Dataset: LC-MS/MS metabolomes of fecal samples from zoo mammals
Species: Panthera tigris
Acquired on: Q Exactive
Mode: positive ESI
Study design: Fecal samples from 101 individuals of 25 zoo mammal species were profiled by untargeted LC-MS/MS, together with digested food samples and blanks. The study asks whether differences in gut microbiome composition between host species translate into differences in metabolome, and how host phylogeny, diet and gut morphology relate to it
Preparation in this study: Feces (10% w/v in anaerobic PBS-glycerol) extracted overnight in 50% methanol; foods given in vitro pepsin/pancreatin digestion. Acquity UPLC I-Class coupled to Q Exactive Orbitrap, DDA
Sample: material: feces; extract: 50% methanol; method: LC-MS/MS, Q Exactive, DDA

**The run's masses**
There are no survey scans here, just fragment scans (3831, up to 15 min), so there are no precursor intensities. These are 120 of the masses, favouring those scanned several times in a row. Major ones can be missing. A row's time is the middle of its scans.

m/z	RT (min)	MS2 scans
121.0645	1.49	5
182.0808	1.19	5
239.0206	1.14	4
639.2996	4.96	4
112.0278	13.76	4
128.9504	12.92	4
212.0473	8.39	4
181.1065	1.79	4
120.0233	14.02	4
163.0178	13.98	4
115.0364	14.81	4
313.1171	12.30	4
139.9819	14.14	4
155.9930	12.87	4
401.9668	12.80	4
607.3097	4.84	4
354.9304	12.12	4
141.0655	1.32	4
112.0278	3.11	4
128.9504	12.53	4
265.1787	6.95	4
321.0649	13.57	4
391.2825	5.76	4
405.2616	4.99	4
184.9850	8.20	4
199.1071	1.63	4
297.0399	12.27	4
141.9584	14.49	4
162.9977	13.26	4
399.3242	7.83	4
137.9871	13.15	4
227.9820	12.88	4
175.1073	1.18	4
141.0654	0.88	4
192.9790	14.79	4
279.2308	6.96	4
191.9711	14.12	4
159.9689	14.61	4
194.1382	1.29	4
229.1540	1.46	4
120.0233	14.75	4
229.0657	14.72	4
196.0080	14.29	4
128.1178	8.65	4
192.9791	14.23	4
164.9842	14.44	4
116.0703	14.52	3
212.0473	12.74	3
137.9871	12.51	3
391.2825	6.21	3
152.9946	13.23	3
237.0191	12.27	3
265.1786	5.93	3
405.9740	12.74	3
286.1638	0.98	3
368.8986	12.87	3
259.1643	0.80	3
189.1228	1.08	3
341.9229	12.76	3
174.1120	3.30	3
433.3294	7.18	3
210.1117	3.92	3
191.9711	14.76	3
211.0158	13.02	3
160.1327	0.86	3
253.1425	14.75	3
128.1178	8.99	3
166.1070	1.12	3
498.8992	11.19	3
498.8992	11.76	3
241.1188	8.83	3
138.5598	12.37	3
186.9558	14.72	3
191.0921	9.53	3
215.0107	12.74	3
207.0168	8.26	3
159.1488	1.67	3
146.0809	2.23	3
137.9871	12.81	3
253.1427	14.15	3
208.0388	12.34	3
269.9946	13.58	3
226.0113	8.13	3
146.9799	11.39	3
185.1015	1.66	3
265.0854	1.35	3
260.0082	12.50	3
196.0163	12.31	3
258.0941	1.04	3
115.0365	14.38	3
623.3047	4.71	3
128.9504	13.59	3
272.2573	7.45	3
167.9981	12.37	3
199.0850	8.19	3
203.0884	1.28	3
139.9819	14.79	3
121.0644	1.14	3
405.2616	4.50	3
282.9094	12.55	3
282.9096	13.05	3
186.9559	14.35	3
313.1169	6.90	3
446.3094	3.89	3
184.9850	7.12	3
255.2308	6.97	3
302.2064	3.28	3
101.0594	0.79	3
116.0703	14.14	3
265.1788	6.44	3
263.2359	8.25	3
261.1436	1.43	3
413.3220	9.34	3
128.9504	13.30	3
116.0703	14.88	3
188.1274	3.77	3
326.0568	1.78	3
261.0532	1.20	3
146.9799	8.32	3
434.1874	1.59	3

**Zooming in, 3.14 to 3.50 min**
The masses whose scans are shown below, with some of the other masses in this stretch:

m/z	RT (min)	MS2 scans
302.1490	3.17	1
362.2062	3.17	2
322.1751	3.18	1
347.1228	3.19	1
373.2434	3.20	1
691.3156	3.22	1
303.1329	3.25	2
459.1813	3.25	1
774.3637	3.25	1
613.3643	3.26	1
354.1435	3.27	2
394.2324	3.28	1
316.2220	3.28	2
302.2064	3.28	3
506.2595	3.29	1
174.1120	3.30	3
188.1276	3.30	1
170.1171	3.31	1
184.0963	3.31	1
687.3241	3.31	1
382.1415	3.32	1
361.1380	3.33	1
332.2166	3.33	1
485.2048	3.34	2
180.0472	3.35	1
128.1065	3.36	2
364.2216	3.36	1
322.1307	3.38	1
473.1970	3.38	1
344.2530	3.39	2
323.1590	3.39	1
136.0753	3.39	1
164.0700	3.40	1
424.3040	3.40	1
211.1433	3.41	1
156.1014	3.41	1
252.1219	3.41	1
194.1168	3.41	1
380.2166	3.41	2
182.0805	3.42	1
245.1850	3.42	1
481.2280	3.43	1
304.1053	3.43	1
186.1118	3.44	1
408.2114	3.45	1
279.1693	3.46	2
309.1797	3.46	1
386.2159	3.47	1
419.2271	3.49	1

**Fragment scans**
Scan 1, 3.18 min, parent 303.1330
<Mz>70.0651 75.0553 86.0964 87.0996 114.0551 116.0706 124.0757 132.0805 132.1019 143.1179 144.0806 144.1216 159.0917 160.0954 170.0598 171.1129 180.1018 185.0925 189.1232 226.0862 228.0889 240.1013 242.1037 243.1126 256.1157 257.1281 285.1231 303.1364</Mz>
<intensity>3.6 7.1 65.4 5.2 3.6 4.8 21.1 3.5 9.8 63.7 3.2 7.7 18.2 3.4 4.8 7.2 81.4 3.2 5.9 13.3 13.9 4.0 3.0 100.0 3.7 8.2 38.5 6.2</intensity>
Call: C16H19N2O4+; most likely C16H18N2O4 as [M+H]+. No structure assigned.
Structure candidates for C16H18N2O4 [M+H]+, most likely first:
C=CC1=C(C)C(=O)NC1=CC1=C(C)C(CCC(=O)O)C(=O)N1, p=0.10
C=CC1=C(C)C(=CC2=C(C)C(CCC(=O)O)C(=O)N2)NC1=O, p=0.07
none of these, p=0.83
Fragment ions:
75.0553 C2H7N2O+
86.0964 C5H12N+
116.0706 C5H10NO2+
124.0757 C7H10NO+
132.1019 C6H14NO2+
159.0917 C10H11N2+
170.0598 C11H8NO+
171.1129 C8H15N2O2+
180.1018 C10H14NO2+
226.0862 C14H12NO2+ (loss of C2H7NO2)
228.0889 C13H12N2O2+•
240.1013 C15H14NO2+ (loss of CH5NO2)
243.1126 C14H15N2O2+ (loss of C2H4O2)
257.1281 C15H17N2O2+ (loss of CH2O2)
285.1231 C16H17N2O3+ (loss of H2O)
303.1364 precursor

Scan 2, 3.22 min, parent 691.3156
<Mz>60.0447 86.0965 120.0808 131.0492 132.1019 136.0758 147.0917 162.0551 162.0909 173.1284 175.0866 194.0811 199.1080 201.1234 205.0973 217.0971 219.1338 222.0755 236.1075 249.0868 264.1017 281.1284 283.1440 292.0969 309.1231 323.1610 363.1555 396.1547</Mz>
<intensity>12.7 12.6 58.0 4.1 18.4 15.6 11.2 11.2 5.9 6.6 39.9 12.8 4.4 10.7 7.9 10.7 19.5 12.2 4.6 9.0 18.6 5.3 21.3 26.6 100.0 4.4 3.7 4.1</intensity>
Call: Best ion formula, uncertain: C33H47N4O12+.
Fragment ions:
60.0447 C2H6NO+
86.0965 C5H12N+
120.0808 C8H10N+
131.0492 C9H7O+
132.1019 C6H14NO2+
136.0758 C8H10NO+
147.0917 C9H11N2+
162.0551 C9H8NO2+
162.0909 C10H12NO+
173.1284 C8H17N2O2+
175.0866 C10H11N2O+
194.0811 C10H12NO3+
199.1080 C9H15N2O3+
201.1234 C9H17N2O3+
205.0973 C11H13N2O2+
217.0971 C12H13N2O2+
219.1338 C9H19N2O4+
222.0755 C11H12NO4+
236.1075 C16H14NO+
249.0868 C12H13N2O4+
264.1017 C17H14NO2+
281.1284 C17H17N2O2+
283.1440 C17H19N2O2+
292.0969 C18H14NO3+
309.1231 C18H17N2O3+
323.1610 C16H23N2O5+
396.1547 C21H22N3O5+

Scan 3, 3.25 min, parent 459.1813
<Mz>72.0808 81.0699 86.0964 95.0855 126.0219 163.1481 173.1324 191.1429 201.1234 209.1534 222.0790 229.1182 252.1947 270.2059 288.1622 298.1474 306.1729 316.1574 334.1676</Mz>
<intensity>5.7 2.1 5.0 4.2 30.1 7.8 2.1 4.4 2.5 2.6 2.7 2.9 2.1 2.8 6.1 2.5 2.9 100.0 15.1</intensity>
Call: C17H35N2O8S2+; most likely C17H34N2O8S2 as [M+H]+. No structure assigned.
Structure candidates for C17H34N2O8S2 [M+H]+, most likely first:
O=C(CCCCCCCCCCCC(=O)NCCS(=O)(=O)O)NCCS(=O)(=O)O (in silico), p=0.20
none of these, p=0.80
Fragment ions:
72.0808 C4H10N+
86.0964 C5H12N+
95.0855 C7H11+
126.0219 C2H8NO3S+
163.1481 C12H19+
191.1429 C13H19O+
288.1622 C14H26NO3S+
316.1574 C15H26NO4S+
334.1676 C15H28NO5S+

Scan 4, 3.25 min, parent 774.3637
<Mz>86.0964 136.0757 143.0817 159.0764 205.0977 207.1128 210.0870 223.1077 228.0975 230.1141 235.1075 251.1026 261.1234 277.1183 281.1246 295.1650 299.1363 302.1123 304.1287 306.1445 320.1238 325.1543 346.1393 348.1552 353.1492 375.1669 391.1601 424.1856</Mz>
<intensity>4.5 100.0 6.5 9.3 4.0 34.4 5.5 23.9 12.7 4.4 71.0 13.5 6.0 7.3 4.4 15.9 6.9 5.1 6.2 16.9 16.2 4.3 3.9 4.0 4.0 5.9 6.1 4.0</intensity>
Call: C36H52N7O12+; most likely C36H51N7O12 as [M+H]+. No structure assigned. Likely class: Polypeptides.
Structure candidates for C36H51N7O12 [M+H]+, most likely first:
CC(C)CC(NC(=O)C(Cc1ccc(O)cc1)NC(=O)C(CO)NC(=O)C(CO)NC(=O)C(C)NC(=O)C(C)NC(=O)C(N)Cc1ccc(O)cc1)C(=O)O (in silico), p=0.15
none of these, p=0.85
Fragment ions:
86.0964 C5H12N+
136.0757 C8H10NO+
143.0817 C6H11N2O2+
159.0764 C6H11N2O3+
207.1128 C11H15N2O2+
210.0870 C9H12N3O3+
223.1077 C11H15N2O3+
228.0975 C9H14N3O4+
235.1075 C12H15N2O3+
251.1026 C12H15N2O4+
261.1234 C14H17N2O3+
277.1183 C14H17N2O4+
281.1246 C12H17N4O4+
295.1650 C15H23N2O4+
304.1287 C15H18N3O4+
306.1445 C15H20N3O4+
320.1238 C15H18N3O5+
325.1543 C19H21N2O3+
348.1552 C17H22N3O5+
353.1492 C20H21N2O4+
375.1669 C18H23N4O5+

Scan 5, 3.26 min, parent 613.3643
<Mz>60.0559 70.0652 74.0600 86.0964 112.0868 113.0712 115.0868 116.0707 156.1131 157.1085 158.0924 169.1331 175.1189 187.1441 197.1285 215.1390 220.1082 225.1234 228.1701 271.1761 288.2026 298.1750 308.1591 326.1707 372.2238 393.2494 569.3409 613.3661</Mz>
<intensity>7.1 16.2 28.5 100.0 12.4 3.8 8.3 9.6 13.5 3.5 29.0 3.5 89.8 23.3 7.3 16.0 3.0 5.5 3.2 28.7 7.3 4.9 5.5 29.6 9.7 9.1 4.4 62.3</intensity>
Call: C27H49N8O8+; most likely C27H48N8O8 as [M+H]+. No structure assigned. Likely class: Polypeptides.
Fragment ions:
70.0652 C4H8N+
74.0600 C3H8NO+
86.0964 C5H12N+
112.0868 C5H10N3+
115.0868 C5H11N2O+
116.0707 C5H10NO2+
156.1131 C7H14N3O+
158.0924 C6H12N3O2+
175.1189 C6H15N4O2+
187.1441 C9H19N2O2+
197.1285 C10H17N2O2+
215.1390 C10H19N2O3+
225.1234 C11H17N2O3+
271.1761 C12H23N4O3+
288.2026 C12H26N5O3+
326.1707 C15H24N3O5+
372.2238 C16H30N5O5+
569.3409 C25H45N8O7+ (loss of C2H4O)
613.3661 precursor

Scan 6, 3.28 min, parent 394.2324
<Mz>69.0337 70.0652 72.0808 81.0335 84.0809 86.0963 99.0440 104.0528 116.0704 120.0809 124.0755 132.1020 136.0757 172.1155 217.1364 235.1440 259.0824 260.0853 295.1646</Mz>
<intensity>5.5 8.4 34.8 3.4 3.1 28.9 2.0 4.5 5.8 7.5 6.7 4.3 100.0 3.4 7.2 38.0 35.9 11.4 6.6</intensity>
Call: C20H32N3O5+; most likely C20H31N3O5 as [M+H]+. No structure assigned.
Structure candidates for C20H31N3O5 [M+H]+, most likely first:
Tyr-Val-Leu, CC(C)CC(NC(=O)C(NC(=O)C(N)Cc1ccc(O)cc1)C(C)C)C(=O)O, p=0.07
Val-Tyr-Ile, CCC(C)C(NC(=O)C(Cc1ccc(O)cc1)NC(=O)C(N)C(C)C)C(=O)O, p=0.03
none of these, p=0.90
Fragment ions:
69.0337 C4H5O+
70.0652 C4H8N+
72.0808 C4H10N+
86.0963 C5H12N+
116.0704 C5H10NO2+
120.0809 C8H10N+
124.0755 C7H10NO+
132.1020 C6H14NO2+
136.0757 C8H10NO+
235.1440 C13H19N2O2+
295.1646 C15H23N2O4+ (loss of C5H9NO)

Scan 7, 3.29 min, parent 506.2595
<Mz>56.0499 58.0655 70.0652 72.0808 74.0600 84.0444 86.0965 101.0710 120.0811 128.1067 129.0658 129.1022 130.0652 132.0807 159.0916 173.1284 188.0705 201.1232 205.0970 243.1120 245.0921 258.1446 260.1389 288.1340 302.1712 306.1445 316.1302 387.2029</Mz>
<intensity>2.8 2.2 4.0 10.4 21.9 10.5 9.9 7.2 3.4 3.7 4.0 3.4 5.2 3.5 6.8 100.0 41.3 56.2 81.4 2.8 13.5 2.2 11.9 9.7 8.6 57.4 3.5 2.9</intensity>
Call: C24H36N5O7+; most likely C24H35N5O7 as [M+H]+. No structure assigned.
Structure candidates for C24H35N5O7 [M+H]+, most likely first:
CC(C)C(NC(=O)C(N)C(C)O)C(=O)NC(C(=O)NC(Cc1c[nH]c2ccccc12)C(=O)O)C(C)O (in silico), p=0.19
none of these, p=0.81
Fragment ions:
70.0652 C4H8N+
72.0808 C4H10N+
74.0600 C3H8NO+
84.0444 C4H6NO+
86.0965 C5H12N+
101.0710 C4H9N2O+
129.0658 C5H9N2O2+
130.0652 C9H8N+
159.0916 C10H11N2+
173.1284 C8H17N2O2+
188.0705 C11H10NO2+
201.1232 C9H17N2O3+
205.0970 C11H13N2O2+
245.0921 C13H13N2O3+
260.1389 C14H18N3O2+
288.1340 C15H18N3O3+
302.1712 C13H24N3O5+
306.1445 C15H20N3O4+

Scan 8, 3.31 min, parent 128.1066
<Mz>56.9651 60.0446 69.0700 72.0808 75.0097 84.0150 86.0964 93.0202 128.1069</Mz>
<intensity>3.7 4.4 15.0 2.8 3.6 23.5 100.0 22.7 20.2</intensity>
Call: C7H14NO+; most likely C7H13NO as [M+H]+. No structure assigned.
Structure candidates for C7H13NO [M+H]+, most likely first:
N-[(E)-pent-1-enyl]acetamide, CCCC=CNC(C)=O, p=0.17
N-[(E)-pent-2-en-2-yl]acetamide, CCC=C(C)NC(C)=O, p=0.04
N-[(E)-pent-2-en-3-yl]acetamide, CC=C(CC)NC(C)=O, p=0.03
N-[(E)-2-methylbut-1-enyl]acetamide, CCC(C)=CNC(C)=O, p=0.03
1-acetylpiperidine, CC(=O)N1CCCCC1, p=0.03
none of these, p=0.70
Fragment ions:
60.0446 C2H6NO+ (loss of C5H8)
69.0700 C5H9+ (loss of C2H5NO)
86.0964 C5H12N+ (loss of C2H2O)
128.1069 precursor

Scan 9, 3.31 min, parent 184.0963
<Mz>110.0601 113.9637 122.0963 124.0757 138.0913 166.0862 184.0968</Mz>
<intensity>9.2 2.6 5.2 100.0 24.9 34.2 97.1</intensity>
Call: C9H14NO3+; most likely C9H13NO3 as [M+H]+. No structure assigned.
Structure candidates for C9H13NO3 [M+H]+, most likely first:
CC1(C)OC(=O)C2C(=O)NCCC21, p=0.07
O=C(O)CC12CCCN1C(=O)CC2 (in silico), p=0.04
none of these, p=0.89
Fragment ions:
110.0601 C6H8NO+ (loss of C3H6O2)
122.0963 C8H12N+ (loss of CH2O3)
124.0757 C7H10NO+ (loss of C2H4O2)
138.0913 C8H12NO+ (loss of CH2O2)
166.0862 C9H12NO2+ (loss of H2O)
184.0968 precursor

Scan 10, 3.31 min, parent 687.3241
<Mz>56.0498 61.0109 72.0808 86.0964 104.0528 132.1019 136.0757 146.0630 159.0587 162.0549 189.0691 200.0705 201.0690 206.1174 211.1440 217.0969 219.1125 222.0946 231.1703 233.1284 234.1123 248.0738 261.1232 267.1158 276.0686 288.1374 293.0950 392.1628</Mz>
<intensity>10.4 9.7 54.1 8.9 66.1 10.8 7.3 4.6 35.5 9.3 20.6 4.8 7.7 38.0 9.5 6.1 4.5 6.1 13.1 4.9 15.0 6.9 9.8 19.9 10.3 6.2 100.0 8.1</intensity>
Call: Ranked ion formulas (unconfirmed): C40H51N2O4S2+, score 0.18. By mass alone: 136.0757 C8H10NO+, 132.1019 C6H14NO2+, 86.0964 C5H12N+, 72.0808 C4H10N+, 56.0498 C3H6N+.

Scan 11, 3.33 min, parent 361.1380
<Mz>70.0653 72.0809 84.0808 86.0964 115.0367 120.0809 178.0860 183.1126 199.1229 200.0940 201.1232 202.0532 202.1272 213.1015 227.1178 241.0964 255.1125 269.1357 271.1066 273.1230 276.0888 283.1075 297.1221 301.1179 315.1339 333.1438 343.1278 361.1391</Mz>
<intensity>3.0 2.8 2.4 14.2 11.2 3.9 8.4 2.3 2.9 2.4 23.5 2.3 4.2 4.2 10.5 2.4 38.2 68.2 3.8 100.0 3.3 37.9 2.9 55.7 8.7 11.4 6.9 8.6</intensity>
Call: C18H21N2O6+; most likely C18H20N2O6 as [M+H]+. No structure assigned.
Structure candidates for C18H20N2O6 [M+H]+, most likely first:
CC1=C(CCC(=O)O)C(=Cc2[nH]c(C=O)c(C)c2CCC(=O)O)NC1=O (in silico), p=0.09
Cc1c(-c2[nH]c(C=O)c(CCC(=O)O)c2C)[nH]c(C=O)c1CCC(=O)O (in silico), p=0.03
Cc1c(C=O)[nH]c(-c2[nH]c(C=O)c(C)c2CCC(=O)O)c1CCC(=O)O (in silico), p=0.03
none of these, p=0.85
Fragment ions:
86.0964 C5H12N+
178.0860 C10H12NO2+
213.1015 C13H13N2O+
227.1178 C14H15N2O+
255.1125 C15H15N2O2+
273.1230 C15H17N2O3+ (loss of C3H4O3)
283.1075 C16H15N2O3+ (loss of C2H6O3)
301.1179 C16H17N2O4+ (loss of C2H4O2)
315.1339 C17H19N2O4+ (loss of CH2O2)
333.1438 C17H21N2O5+ (loss of CO)
343.1278 C18H19N2O5+ (loss of H2O)
361.1391 precursor

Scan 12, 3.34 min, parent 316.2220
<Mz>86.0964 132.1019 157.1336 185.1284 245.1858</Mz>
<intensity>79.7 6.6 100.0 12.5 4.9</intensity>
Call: C15H30N3O4+; most likely C15H29N3O4 as [M+H]+. No structure assigned.
Structure candidates for C15H29N3O4 [M+H]+, most likely first:
Ala-Ile-Ile, CCC(C)C(NC(=O)C(NC(=O)C(C)N)C(C)CC)C(=O)O, p=0.08
Ala-Ile-Leu, CCC(C)C(NC(=O)C(C)N)C(=O)NC(CC(C)C)C(=O)O, p=0.06
Ala-Leu-Ile, CCC(C)C(NC(=O)C(CC(C)C)NC(=O)C(C)N)C(=O)O, p=0.05
Ala-Leu-Leu, CC(C)CC(NC(=O)C(CC(C)C)NC(=O)C(C)N)C(=O)O, p=0.03
none of these, p=0.78
Fragment ions:
86.0964 C5H12N+
132.1019 C6H14NO2+
157.1336 C8H17N2O+
185.1284 C9H17N2O2+
245.1858 C12H25N2O3+ (loss of C3H5NO)

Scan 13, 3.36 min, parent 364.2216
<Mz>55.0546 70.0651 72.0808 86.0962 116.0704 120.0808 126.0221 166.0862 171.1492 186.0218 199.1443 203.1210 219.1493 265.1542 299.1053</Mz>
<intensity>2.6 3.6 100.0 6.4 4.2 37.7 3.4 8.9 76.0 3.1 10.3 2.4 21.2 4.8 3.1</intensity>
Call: [M+H]+ of C19H29N3O4; a weak lead is Val-Phe-Val, CC(C)C(N)C(=O)NC(Cc1ccccc1)C(=O)NC(C(=O)O)C(C)C or something close to it. Likely class: Polypeptides. A better scan would help confirm this.
Fragment ions:
72.0808 C4H10N+
86.0962 C5H12N+
116.0704 C5H10NO2+
120.0808 C8H10N+
166.0862 C9H12NO2+
171.1492 C9H19N2O+
199.1443 C10H19N2O2+
219.1493 C13H19N2O+
265.1542 C14H21N2O3+ (loss of C5H9NO)

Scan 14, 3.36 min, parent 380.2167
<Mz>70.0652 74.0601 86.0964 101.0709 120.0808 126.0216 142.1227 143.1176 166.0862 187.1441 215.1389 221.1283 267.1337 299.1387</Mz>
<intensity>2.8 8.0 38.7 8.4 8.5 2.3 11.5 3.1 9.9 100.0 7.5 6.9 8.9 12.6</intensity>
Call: C19H30N3O5+; most likely C19H29N3O5 as [M+H]+. No structure assigned. Likely class: Polypeptides.
Structure candidates for C19H29N3O5 [M+H]+, most likely first:
Thr-Ile-Phe, CCC(C)C(NC(=O)C(N)C(C)O)C(=O)NC(Cc1ccccc1)C(=O)O, p=0.44
Thr-Leu-Phe, CC(C)CC(NC(=O)C(N)C(C)O)C(=O)NC(Cc1ccccc1)C(=O)O, p=0.07
none of these, p=0.49
Fragment ions:
74.0601 C3H8NO+
86.0964 C5H12N+
101.0709 C4H9N2O+
120.0808 C8H10N+
142.1227 C8H16NO+
166.0862 C9H12NO2+
187.1441 C9H19N2O2+
215.1389 C10H19N2O3+
221.1283 C12H17N2O2+
267.1337 C13H19N2O4+
299.1387 C17H19N2O3+

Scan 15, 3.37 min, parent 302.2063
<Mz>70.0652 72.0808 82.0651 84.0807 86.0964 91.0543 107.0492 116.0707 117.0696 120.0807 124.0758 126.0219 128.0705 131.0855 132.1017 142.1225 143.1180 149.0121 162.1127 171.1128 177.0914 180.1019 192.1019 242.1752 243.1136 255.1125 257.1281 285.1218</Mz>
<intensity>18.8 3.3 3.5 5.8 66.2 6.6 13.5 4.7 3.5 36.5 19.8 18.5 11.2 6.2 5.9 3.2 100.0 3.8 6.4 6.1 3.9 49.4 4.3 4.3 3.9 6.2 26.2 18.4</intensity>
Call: C14H28N3O4+; most likely C14H27N3O4 as [M+H]+. No structure assigned.
Fragment ions:
70.0652 C4H8N+
84.0807 C5H10N+
86.0964 C5H12N+
91.0543 C7H7+
107.0492 C7H7O+
116.0707 C5H10NO2+
120.0807 C8H10N+
124.0758 C7H10NO+
128.0705 C6H10NO2+
131.0855 C10H11+
132.1017 C6H14NO2+
143.1180 C7H15N2O+
162.1127 C7H16NO3+
171.1128 C8H15N2O2+
192.1019 C11H14NO2+
242.1752 C13H24NO3+ (loss of CH4N2O)

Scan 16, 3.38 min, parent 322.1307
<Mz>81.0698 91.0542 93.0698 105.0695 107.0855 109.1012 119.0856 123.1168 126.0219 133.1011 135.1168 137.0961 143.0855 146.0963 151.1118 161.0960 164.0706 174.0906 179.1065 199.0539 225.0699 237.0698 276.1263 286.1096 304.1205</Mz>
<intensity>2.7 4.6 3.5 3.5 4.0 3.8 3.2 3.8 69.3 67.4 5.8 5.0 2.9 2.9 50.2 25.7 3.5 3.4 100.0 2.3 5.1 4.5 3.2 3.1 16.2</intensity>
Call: C13H24NO6S+; most likely C13H23NO6S as [M+H]+. No structure assigned.
Fragment ions:
91.0542 C7H7+
107.0855 C8H11+
126.0219 C2H8NO3S+
133.1011 C10H13+
135.1168 C10H15+
137.0961 C9H13O+
151.1118 C10H15O+
161.0960 C11H13O+
179.1065 C11H15O2+
304.1205 C13H22NO5S+ (loss of H2O)

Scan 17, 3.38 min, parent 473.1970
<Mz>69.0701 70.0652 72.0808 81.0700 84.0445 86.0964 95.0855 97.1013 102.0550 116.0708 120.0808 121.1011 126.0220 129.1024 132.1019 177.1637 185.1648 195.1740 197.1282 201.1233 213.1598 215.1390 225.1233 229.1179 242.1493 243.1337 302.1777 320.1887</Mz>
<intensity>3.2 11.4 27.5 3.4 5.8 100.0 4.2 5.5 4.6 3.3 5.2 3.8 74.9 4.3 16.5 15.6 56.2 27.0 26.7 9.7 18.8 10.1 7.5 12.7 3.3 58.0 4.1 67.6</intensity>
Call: By mass alone: 132.1019 C6H14NO2+, 120.0808 C8H10N+, 97.1013 C7H13+, 86.0964 C5H12N+, 84.0445 C4H6NO+, 72.0808 C4H10N+, 70.0652 C4H8N+. Commonly read as 86.0964 (leucine or isoleucine immonium), though other structures fit.

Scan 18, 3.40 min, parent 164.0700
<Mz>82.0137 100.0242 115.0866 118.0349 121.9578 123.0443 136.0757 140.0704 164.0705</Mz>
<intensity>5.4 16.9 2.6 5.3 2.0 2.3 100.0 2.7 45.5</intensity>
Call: The ion is C9H10NO2+. Another ion of the same compound would help confirm this.
Fragment ions:
136.0757 C8H10NO+ (loss of CO)
164.0705 precursor

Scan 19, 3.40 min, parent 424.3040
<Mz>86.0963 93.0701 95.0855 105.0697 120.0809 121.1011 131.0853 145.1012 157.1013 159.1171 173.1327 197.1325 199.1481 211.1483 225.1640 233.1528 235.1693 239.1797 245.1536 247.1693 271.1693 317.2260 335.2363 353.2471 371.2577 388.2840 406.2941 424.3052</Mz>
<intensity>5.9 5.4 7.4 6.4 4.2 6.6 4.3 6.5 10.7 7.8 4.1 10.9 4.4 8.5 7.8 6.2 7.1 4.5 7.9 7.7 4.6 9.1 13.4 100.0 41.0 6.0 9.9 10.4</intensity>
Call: The ion is C24H42NO5+. Likely class: Steroids and steroid derivatives.
Fragment ions:
86.0963 C5H12N+
93.0701 C7H9+
95.0855 C7H11+
105.0697 C8H9+
120.0809 C8H10N+
121.1011 C9H13+
131.0853 C10H11+
145.1012 C11H13+
157.1013 C12H13+
159.1171 C12H15+
173.1327 C13H17+
197.1325 C15H17+
199.1481 C15H19+
211.1483 C16H19+
225.1640 C17H21+
233.1528 C15H21O2+
235.1693 C15H23O2+
247.1693 C16H23O2+
335.2363 C24H31O+
353.2471 C24H33O2+
371.2577 C24H35O3+ (loss of 2 H2O + NH3)
388.2840 C24H38NO3+ (loss of 2 H2O)
406.2941 C24H40NO4+ (loss of H2O)
424.3052 precursor

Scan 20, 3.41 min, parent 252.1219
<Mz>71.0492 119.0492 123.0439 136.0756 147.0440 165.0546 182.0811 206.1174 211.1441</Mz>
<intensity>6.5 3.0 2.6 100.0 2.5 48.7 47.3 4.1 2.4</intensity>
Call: [M+H]+, C13H17NO4, CCCC(=O)NC(Cc1ccc(O)cc1)C(=O)O, Tyr-C4:0 [level 2] Regioisomers cannot be ruled out by MS2.
Fragment ions:
71.0492 C4H7O+
119.0492 C8H7O+
123.0439 C7H7O2+
136.0756 C8H10NO+ tyrosine immonium
147.0440 C9H7O2+
165.0546 C9H9O3+ (loss of C4H9NO)
182.0811 C9H12NO3+ (loss of C4H6O)
206.1174 C12H16NO2+ (loss of CH2O2)

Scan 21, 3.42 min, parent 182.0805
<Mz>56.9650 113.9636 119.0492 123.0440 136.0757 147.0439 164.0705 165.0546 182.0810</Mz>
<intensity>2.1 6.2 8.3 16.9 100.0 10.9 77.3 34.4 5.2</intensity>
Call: Level 3: C9H11NO3 | [M+H]+ | Tyrosine or isomer | c1(CC(N)C(=O)O)ccc(O)cc1. Compound class: Carboxylic acids and derivatives.
Fragment ions:
119.0492 C8H7O+ (loss of CH5NO2)
123.0440 C7H7O2+ (loss of C2H5NO)
136.0757 C8H10NO+ (loss of CH2O2)
147.0439 C9H7O2+ (loss of H2O + NH3)
165.0546 C9H9O3+ (loss of NH3)
182.0810 precursor

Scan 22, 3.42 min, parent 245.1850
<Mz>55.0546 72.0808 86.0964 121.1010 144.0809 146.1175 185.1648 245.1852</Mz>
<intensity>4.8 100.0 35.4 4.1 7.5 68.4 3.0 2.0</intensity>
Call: C12H25N2O3+; most likely C12H24N2O3 as [M+H]+. No structure assigned. Likely class: Carboxylic acids and derivatives.
Fragment ions:
55.0546 C4H7+
72.0808 C4H10N+
86.0964 C5H12N+
121.1010 C9H13+
146.1175 C7H16NO2+ (loss of C5H9NO)
245.1852 precursor

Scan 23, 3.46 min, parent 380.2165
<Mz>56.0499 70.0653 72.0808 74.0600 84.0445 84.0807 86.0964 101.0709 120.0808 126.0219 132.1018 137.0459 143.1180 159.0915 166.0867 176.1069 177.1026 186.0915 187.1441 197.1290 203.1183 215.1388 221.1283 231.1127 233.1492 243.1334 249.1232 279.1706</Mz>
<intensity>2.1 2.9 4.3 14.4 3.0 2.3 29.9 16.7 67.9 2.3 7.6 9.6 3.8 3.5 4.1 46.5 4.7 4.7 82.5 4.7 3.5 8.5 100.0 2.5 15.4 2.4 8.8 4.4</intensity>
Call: C19H30N3O5+; most likely C19H29N3O5 as [M+H]+. No structure assigned. Likely class: Polypeptides.
Structure candidates for C19H29N3O5 [M+H]+, most likely first:
Thr-Phe-Ile, CCC(C)C(NC(=O)C(Cc1ccccc1)NC(=O)C(N)C(C)O)C(=O)O, p=0.16
Thr-Phe-Leu, CC(C)CC(NC(=O)C(Cc1ccccc1)NC(=O)C(N)C(C)O)C(=O)O, p=0.05
none of these, p=0.79
Fragment ions:
72.0808 C4H10N+
74.0600 C3H8NO+
86.0964 C5H12N+
101.0709 C4H9N2O+
120.0808 C8H10N+
132.1018 C6H14NO2+
166.0867 C9H12NO2+
176.1069 C11H14NO+
177.1026 C10H13N2O+
186.0915 C12H12NO+
187.1441 C9H19N2O2+
197.1290 C10H17N2O2+
215.1388 C10H19N2O3+
221.1283 C12H17N2O2+
233.1492 C10H21N2O4+
249.1232 C13H17N2O3+
279.1706 C15H23N2O3+

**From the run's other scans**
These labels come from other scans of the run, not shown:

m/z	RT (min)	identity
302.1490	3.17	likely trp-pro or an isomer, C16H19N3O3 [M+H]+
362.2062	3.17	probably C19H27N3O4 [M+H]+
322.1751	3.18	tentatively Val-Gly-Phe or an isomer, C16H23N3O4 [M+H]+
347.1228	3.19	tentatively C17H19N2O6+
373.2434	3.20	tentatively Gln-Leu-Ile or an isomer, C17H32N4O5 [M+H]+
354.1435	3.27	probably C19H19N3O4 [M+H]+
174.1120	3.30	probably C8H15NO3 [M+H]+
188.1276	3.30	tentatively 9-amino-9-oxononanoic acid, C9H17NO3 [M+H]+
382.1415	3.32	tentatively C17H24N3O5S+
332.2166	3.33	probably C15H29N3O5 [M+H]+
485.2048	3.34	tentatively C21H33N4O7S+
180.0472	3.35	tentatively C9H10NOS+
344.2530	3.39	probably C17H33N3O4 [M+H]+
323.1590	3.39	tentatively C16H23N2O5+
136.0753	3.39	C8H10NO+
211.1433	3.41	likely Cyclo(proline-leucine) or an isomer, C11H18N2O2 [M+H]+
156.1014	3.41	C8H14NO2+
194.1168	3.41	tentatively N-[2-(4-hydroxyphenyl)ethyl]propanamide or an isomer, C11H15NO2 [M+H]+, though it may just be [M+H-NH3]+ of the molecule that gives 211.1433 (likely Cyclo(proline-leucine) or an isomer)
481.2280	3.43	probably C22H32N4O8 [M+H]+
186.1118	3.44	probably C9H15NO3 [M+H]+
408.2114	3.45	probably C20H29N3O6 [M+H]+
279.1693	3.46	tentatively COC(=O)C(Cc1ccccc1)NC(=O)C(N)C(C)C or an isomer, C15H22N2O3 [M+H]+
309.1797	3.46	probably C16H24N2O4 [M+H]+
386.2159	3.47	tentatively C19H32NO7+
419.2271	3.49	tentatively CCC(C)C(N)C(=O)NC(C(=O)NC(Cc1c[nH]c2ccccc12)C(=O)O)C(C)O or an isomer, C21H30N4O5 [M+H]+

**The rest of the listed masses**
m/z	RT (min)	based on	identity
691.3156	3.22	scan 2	tentatively C33H47N4O12+
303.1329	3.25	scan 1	probably C16H18N2O4 [M+H]+
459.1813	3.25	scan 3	probably C17H34N2O8S2 [M+H]+
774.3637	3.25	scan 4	probably C36H51N7O12 [M+H]+
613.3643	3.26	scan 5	probably C27H48N8O8 [M+H]+
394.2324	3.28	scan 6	probably C20H31N3O5 [M+H]+
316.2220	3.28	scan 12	probably C15H29N3O4 [M+H]+
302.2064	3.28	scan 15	probably C14H27N3O4 [M+H]+
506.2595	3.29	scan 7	probably C24H35N5O7 [M+H]+
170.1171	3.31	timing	probably [M+H-H2O]+ of the molecule that gives 188.1276 (tentatively 9-amino-9-oxononanoic acid)
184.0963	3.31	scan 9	probably C9H13NO3 [M+H]+
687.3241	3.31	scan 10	unknown
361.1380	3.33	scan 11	probably C18H20N2O6 [M+H]+
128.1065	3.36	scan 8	probably C7H13NO [M+H]+
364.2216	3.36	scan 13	tentatively Val-Phe-Val or an isomer, C19H29N3O4 [M+H]+
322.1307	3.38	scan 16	probably C13H23NO6S [M+H]+
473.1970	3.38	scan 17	unknown
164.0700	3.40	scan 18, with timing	probably [M+H-H2O]+ of the molecule that gives 182.0805 (tentatively Tyrosine or an isomer)
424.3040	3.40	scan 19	C24H42NO5+
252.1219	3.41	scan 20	putatively Tyr-C4:0, C13H17NO4 [M+H]+
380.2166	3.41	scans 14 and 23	probably C19H29N3O5 [M+H]+
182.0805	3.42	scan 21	tentatively Tyrosine or an isomer, C9H11NO3 [M+H]+
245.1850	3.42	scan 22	probably C12H24N2O3 [M+H]+
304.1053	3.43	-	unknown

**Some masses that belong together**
- At 3.30 min, 2 masses probably come from one molecule, tentatively 9-amino-9-oxononanoic acid (C9H17NO3): 188.1276 [M+H]+ and 170.1171 [M+H-H2O]+.
- At 3.42 min, 2 masses probably come from one molecule, tentatively Tyrosine or an isomer (C9H11NO3): 182.0805 [M+H]+ and 164.0700 [M+H-H2O]+.